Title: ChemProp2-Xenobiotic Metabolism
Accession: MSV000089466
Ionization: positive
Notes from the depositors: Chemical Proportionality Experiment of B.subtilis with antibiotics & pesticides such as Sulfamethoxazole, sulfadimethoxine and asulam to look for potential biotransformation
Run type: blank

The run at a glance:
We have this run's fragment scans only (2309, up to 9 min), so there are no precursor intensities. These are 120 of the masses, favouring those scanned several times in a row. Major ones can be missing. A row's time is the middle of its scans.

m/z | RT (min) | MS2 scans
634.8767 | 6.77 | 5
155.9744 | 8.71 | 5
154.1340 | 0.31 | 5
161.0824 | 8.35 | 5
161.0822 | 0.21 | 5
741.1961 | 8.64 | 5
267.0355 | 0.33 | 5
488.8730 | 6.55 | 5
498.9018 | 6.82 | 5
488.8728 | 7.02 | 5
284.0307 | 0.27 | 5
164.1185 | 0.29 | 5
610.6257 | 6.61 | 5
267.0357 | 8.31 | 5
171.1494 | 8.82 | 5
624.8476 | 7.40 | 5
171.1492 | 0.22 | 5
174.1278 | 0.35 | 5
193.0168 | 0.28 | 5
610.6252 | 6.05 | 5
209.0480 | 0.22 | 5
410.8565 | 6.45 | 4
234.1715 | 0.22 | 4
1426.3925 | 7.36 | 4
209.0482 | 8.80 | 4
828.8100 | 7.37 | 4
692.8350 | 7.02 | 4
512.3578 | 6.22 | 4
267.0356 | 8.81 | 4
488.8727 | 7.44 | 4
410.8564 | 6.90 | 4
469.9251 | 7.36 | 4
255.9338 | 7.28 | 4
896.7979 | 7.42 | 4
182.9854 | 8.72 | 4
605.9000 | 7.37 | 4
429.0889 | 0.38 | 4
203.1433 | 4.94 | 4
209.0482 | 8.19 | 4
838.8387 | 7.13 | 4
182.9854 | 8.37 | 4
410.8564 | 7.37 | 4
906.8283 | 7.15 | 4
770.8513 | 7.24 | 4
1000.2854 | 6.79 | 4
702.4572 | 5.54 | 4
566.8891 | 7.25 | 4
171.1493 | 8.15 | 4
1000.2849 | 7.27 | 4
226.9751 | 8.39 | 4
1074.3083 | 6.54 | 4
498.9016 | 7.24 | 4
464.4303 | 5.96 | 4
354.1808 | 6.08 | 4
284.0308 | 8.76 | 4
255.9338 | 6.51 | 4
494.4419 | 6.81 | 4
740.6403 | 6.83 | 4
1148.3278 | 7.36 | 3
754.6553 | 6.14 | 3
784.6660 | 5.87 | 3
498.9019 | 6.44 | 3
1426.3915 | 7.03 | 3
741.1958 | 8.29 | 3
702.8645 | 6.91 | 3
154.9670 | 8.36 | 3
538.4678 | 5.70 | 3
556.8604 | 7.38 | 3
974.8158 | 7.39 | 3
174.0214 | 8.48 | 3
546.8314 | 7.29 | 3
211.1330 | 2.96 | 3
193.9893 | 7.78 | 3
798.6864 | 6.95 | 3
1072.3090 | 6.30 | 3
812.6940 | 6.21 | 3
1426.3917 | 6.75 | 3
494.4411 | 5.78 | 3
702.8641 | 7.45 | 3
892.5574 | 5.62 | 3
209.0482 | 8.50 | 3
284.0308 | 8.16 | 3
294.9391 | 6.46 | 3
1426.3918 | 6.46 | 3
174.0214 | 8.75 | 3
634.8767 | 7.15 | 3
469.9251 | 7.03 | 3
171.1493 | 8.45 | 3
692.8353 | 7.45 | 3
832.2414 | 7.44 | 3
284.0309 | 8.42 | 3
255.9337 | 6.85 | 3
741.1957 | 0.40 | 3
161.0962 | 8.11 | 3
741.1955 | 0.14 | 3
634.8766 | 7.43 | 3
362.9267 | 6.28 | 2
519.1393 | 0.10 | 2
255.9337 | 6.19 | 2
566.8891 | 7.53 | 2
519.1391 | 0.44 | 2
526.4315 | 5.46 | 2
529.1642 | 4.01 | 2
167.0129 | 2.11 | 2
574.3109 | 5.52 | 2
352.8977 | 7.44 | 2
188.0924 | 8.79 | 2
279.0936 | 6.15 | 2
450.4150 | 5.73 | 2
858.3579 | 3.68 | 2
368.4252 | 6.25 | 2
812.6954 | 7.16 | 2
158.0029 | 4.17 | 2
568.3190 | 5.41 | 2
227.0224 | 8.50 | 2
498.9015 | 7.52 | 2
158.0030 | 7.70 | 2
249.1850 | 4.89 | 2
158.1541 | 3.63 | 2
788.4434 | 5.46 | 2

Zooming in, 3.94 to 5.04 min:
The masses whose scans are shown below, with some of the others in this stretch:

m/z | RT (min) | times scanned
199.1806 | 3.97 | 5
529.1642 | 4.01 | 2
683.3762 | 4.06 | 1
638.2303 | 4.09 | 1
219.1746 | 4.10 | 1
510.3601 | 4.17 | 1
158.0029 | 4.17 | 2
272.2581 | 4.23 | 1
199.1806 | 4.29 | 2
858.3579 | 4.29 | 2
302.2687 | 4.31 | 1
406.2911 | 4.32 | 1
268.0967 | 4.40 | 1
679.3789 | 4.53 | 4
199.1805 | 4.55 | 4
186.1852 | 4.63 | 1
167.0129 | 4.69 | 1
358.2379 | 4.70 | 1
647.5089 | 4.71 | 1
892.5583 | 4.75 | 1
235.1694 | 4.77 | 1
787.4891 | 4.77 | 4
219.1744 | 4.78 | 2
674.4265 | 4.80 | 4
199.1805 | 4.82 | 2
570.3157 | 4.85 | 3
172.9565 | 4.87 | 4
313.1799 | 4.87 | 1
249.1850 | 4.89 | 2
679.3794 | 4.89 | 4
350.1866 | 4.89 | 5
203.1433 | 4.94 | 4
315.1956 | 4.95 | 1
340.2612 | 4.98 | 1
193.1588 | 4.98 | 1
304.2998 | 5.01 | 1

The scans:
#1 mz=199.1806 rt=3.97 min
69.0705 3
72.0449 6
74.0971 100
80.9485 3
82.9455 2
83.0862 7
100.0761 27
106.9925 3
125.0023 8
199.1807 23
Fragment formulas: 100.0761 C5H10NO+, 83.0862 C6H11+, 74.0971 C4H12N+, 72.0449 C3H6NO+. Likely formula C11H22N2O ([M+H]+, ion C11H23N2O+). (p = 0.95). Class: Organic carbonic acids and derivatives.
Structure candidates for C11H22N2O [M+H]+, most likely first:
  3-cyclohexyl-1,1-diethylurea, CCN(CC)C(=O)NC1CCCCC1, p=0.20
  not listed, p=0.80

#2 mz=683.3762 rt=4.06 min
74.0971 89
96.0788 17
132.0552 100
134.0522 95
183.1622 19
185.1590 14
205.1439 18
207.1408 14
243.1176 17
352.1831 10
By mass alone: 132.0552 C7H6N3+, 74.0971 C4H12N+.

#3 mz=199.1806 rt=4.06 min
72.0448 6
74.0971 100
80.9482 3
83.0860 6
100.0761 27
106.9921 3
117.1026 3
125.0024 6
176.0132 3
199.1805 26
Likely formula C11H22N2O ([M+H]+, ion C11H23N2O+). (p = 0.94).
Structure candidates for C11H22N2O [M+H]+, most likely first:
  3-cyclohexyl-1,1-diethylurea, CCN(CC)C(=O)NC1CCCCC1, p=0.20
  not listed, p=0.80

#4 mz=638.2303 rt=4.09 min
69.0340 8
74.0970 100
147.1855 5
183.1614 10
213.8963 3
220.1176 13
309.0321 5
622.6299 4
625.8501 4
Ranked ion formulas (unconfirmed): C26H40NO17+ 0.73. Under C26H40NO17+: assigned product ions: 220.1176 C9H18NO5+, 69.0340 C4H5O+.

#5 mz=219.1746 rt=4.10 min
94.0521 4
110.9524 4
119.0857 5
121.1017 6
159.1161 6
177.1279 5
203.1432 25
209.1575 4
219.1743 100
Composition C15H23O+; not identified further. (p = 0.99)

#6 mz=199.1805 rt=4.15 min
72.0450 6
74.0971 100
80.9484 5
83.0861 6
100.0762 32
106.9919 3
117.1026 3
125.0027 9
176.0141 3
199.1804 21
Likely formula C11H22N2O ([M+H]+, ion C11H23N2O+). (p = 0.96). Class: Organic carbonic acids and derivatives.
Structure candidates for C11H22N2O [M+H]+, most likely first:
  3-cyclohexyl-1,1-diethylurea, CCN(CC)C(=O)NC1CCCCC1, p=0.36
  not listed, p=0.64

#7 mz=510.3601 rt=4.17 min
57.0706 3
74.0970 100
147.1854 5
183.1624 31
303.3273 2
By mass alone: 74.0970 C4H12N+. Ranked ion formulas (unconfirmed): C32H48NO4+ 0.15.

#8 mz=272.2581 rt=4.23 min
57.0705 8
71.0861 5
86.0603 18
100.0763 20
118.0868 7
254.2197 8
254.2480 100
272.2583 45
Likely formula C16H33NO2 ([M+H]+, ion C16H34NO2+). (p = 0.80).
Structure candidates for C16H33NO2 [M+H]+, most likely first:
  CCCCCCCCCCCCN1CCOC(O)C1 (in silico), p=0.11
  not listed, p=0.89

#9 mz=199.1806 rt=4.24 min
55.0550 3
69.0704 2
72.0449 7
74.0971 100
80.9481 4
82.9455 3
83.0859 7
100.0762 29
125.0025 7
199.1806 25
Likely formula C11H22N2O ([M+H]+, ion C11H23N2O+). (p = 0.95). Class: Organic carbonic acids and derivatives.
Structure candidates for C11H22N2O [M+H]+, most likely first:
  3-cyclohexyl-1,1-diethylurea, CCN(CC)C(=O)NC1CCCCC1, p=0.20
  not listed, p=0.80

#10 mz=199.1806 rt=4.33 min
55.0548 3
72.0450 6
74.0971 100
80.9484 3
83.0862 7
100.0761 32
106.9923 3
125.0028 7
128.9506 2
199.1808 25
Assigned ions: 100.0761 C5H10NO+, 83.0862 C6H11+, 74.0971 C4H12N+, 72.0450 C3H6NO+. Likely formula C11H22N2O ([M+H]+, ion C11H23N2O+). (p = 0.95). Class: Organic carbonic acids and derivatives.
Structure candidates for C11H22N2O [M+H]+, most likely first:
  3-cyclohexyl-1,1-diethylurea, CCN(CC)C(=O)NC1CCCCC1, p=0.20
  not listed, p=0.80

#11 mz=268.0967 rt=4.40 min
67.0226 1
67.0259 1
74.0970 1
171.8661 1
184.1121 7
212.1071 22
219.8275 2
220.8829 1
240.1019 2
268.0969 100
Fragment formulas: 240.1019 C15H14NO2+, 212.1071 C14H14NO+, 184.1121 C13H14N+. Composition C16H14NO3+; not identified further. (p = 1.00) Class: Coumarins and derivatives.

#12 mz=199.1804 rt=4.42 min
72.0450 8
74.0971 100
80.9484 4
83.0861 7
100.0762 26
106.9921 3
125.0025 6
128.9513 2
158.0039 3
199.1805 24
Fragment formulas: 100.0762 C5H10NO+, 83.0861 C6H11+, 74.0971 C4H12N+, 72.0450 C3H6NO+. Likely formula C11H22N2O ([M+H]+, ion C11H23N2O+). (p = 0.95).
Structure candidates for C11H22N2O [M+H]+, most likely first:
  3-cyclohexyl-1,1-diethylurea, CCN(CC)C(=O)NC1CCCCC1, p=0.20
  not listed, p=0.80

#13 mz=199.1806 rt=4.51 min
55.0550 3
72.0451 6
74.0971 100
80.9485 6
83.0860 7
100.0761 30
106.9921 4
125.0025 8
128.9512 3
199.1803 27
Likely formula C11H22N2O ([M+H]+, ion C11H23N2O+). (p = 0.94). Class: Organic carbonic acids and derivatives.
Structure candidates for C11H22N2O [M+H]+, most likely first:
  3-cyclohexyl-1,1-diethylurea, CCN(CC)C(=O)NC1CCCCC1, p=0.20
  not listed, p=0.80

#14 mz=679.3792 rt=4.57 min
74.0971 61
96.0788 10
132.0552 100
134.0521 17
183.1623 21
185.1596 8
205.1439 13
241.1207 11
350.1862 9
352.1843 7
By mass alone: 132.0552 C7H6N3+, 74.0971 C4H12N+.

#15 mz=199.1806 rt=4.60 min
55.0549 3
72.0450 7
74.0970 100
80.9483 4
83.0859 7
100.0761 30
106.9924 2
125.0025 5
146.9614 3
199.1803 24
Assigned ions: 100.0761 C5H10NO+, 83.0859 C6H11+, 74.0970 C4H12N+, 72.0450 C3H6NO+. Likely formula C11H22N2O ([M+H]+, ion C11H23N2O+). (p = 0.95). Class: Organic carbonic acids and derivatives.
Structure candidates for C11H22N2O [M+H]+, most likely first:
  3-cyclohexyl-1,1-diethylurea, CCN(CC)C(=O)NC1CCCCC1, p=0.20
  not listed, p=0.80

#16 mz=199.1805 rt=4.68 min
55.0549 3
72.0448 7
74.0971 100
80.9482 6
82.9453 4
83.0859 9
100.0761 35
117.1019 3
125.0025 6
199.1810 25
Peaks explained: 100.0761 C5H10NO+, 74.0971 C4H12N+. Likely formula C11H22N2O ([M+H]+, ion C11H23N2O+). (p = 0.95). Class: Organic carbonic acids and derivatives.
Structure candidates for C11H22N2O [M+H]+, most likely first:
  3-cyclohexyl-1,1-diethylurea, CCN(CC)C(=O)NC1CCCCC1, p=0.20
  not listed, p=0.80

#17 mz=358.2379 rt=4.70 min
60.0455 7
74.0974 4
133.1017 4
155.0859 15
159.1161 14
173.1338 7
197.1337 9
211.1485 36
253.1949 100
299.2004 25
Peaks explained: 299.2004 C20H27O2+, 253.1949 C19H25+, 211.1485 C16H19+, 197.1337 C15H17+, 173.1338 C13H17+, 155.0859 C12H11+. Composition C22H32NO3+; not identified further. (p = 0.99) Class: Prenol lipids.

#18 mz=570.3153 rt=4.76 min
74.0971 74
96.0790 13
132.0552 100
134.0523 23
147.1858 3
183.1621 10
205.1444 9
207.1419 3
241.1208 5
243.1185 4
By mass alone: 132.0552 C7H6N3+, 74.0971 C4H12N+.

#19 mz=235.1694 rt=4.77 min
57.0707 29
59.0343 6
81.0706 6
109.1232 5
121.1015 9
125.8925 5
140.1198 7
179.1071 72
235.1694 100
Neutral losses: C4H8 to 179.1071. [M+H]+ of C15H22O2; a weak lead is 3,5-Ditert-butyl-4-hydroxybenzaldehyde, CC(C)(C)c1cc(C=O)cc(C(C)(C)C)c1O or something close to it. (p = 0.56).
Structure candidates for C15H22O2 [M+H]+, most likely first:
  3,5-Ditert-butyl-4-hydroxybenzaldehyde, CC(C)(C)c1cc(C=O)cc(C(C)(C)C)c1O, p=0.43
  3,5-Di-tert-butylsalicylaldehyde, CC(C)(C)c1cc(C=O)c(O)c(C(C)(C)C)c1, p=0.06
  not listed, p=0.51

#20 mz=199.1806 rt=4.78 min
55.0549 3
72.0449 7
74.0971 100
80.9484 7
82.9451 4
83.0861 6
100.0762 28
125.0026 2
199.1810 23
Fragments: 100.0762 C5H10NO+, 83.0861 C6H11+, 74.0971 C4H12N+, 72.0449 C3H6NO+. Likely formula C11H22N2O ([M+H]+, ion C11H23N2O+). (p = 0.96).
Structure candidates for C11H22N2O [M+H]+, most likely first:
  3-cyclohexyl-1,1-diethylurea, CCN(CC)C(=O)NC1CCCCC1, p=0.20
  not listed, p=0.80

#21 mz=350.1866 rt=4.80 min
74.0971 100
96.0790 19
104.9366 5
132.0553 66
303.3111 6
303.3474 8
By mass alone: 132.0553 C7H6N3+, 74.0971 C4H12N+.

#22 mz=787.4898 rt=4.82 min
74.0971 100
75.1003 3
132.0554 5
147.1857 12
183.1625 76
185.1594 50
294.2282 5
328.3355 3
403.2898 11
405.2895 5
By mass alone: 132.0554 C7H6N3+, 74.0971 C4H12N+.

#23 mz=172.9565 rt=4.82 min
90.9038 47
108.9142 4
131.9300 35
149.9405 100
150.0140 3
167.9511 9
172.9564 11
Likely inorganic or metal-containing ion. (p = 0.80)

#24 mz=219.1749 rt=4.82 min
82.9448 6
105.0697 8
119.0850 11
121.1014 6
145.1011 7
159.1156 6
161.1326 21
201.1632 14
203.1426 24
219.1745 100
Fragments: 203.1426 C14H19O+, 161.1326 C12H17+, 119.0850 C9H11+, 105.0697 C8H9+. Composition C15H23O+; not identified further. (p = 1.00)

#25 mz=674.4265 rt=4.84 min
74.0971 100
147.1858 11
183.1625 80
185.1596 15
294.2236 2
By mass alone: 74.0971 C4H12N+. Ranked ion formulas (unconfirmed): C38H60NO9+ 0.47.

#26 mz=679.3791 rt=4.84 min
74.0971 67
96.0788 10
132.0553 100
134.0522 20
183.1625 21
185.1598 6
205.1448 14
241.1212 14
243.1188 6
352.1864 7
By mass alone: 132.0553 C7H6N3+, 74.0971 C4H12N+.

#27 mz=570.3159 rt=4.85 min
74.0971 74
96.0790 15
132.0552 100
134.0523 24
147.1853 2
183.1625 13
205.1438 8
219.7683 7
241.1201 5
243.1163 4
By mass alone: 132.0552 C7H6N3+, 74.0971 C4H12N+.

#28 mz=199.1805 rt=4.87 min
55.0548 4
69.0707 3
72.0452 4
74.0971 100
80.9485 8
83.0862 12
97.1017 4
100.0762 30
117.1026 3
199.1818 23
Likely formula C11H22N2O ([M+H]+, ion C11H23N2O+). (p = 0.95). Class: Organic carbonic acids and derivatives.
Structure candidates for C11H22N2O [M+H]+, most likely first:
  3-cyclohexyl-1,1-diethylurea, CCN(CC)C(=O)NC1CCCCC1, p=0.20
  not listed, p=0.80

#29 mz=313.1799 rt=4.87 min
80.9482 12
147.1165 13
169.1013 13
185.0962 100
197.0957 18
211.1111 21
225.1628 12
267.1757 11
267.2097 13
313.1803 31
Composition C20H25O3+; not identified further. (p = 1.00)

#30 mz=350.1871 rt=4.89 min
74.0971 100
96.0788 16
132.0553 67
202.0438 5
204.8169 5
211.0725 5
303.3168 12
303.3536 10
By mass alone: 132.0553 C7H6N3+, 74.0971 C4H12N+. Ranked ion formulas (unconfirmed): C21H24N3O2+ 0.16.

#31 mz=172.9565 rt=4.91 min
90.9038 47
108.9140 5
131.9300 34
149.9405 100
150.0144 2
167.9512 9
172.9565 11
Likely inorganic or metal-containing ion. (p = 0.80)

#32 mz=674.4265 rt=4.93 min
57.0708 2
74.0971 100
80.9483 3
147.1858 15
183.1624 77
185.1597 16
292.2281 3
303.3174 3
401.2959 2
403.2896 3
By mass alone: 74.0971 C4H12N+. Ranked ion formulas (unconfirmed): C38H60NO9+ 0.35.

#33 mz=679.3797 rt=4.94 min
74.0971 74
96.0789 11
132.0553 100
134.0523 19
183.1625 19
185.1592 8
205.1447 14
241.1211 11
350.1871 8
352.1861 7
By mass alone: 132.0553 C7H6N3+, 74.0971 C4H12N+.

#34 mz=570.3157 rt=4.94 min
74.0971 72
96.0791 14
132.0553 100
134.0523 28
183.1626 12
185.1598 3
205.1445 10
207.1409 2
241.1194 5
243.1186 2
By mass alone: 132.0553 C7H6N3+, 74.0971 C4H12N+.

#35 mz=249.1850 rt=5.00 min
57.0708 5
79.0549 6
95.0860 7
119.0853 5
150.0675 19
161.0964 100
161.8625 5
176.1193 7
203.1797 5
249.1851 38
Best ion formula, uncertain: C16H25O2+. (p = 0.86)

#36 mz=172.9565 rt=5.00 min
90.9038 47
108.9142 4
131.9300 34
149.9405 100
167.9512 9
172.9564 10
Likely inorganic or metal-containing ion. (p = 0.80)

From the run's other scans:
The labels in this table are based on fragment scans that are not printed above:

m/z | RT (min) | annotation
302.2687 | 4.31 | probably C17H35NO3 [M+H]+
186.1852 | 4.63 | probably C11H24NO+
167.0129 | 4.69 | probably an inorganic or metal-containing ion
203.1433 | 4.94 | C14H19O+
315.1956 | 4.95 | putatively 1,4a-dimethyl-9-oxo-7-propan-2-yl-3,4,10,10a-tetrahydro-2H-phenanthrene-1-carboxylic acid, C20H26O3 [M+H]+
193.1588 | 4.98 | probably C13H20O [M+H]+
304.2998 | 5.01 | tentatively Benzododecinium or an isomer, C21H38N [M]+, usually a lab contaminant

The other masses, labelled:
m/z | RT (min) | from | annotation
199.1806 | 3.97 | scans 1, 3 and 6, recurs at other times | probably C11H22N2O [M+H]+ (perhaps background, or a peak's tail)
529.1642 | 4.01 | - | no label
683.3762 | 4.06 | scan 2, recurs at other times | no label (perhaps background, or a peak's tail)
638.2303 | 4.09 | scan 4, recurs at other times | no label (perhaps background, or a peak's tail)
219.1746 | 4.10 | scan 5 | C15H23O+
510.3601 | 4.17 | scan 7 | no label
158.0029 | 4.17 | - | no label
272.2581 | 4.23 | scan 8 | probably C16H33NO2 [M+H]+
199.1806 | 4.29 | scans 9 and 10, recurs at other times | probably C11H22N2O [M+H]+ (perhaps background, or a peak's tail)
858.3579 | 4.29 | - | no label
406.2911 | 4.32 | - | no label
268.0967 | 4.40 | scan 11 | C16H14NO3+
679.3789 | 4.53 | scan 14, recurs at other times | no label (perhaps background, or a peak's tail)
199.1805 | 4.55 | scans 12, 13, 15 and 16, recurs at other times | probably C11H22N2O [M+H]+ (perhaps background, or a peak's tail)
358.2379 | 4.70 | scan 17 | C22H32NO3+
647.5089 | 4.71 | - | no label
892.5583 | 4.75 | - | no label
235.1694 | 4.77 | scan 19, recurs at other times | tentatively 3,5-Ditert-butyl-4-hydroxybenzaldehyde or an isomer, C15H22O2 [M+H]+, usually a lab contaminant (perhaps background, or a peak's tail)
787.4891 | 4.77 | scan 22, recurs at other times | no label (perhaps background, or a peak's tail)
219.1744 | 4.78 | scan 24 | C15H23O+
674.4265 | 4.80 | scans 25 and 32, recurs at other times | no label (perhaps background, or a peak's tail)
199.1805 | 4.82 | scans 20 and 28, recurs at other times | probably C11H22N2O [M+H]+ (perhaps background, or a peak's tail)
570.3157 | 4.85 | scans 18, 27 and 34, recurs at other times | no label (perhaps background, or a peak's tail)
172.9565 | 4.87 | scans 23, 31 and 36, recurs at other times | probably an inorganic or metal-containing ion (perhaps background, or a peak's tail)
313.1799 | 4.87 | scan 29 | C20H25O3+
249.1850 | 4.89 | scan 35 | tentatively C16H25O2+
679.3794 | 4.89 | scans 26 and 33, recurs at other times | no label (perhaps background, or a peak's tail)
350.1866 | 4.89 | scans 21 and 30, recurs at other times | no label (perhaps background, or a peak's tail)
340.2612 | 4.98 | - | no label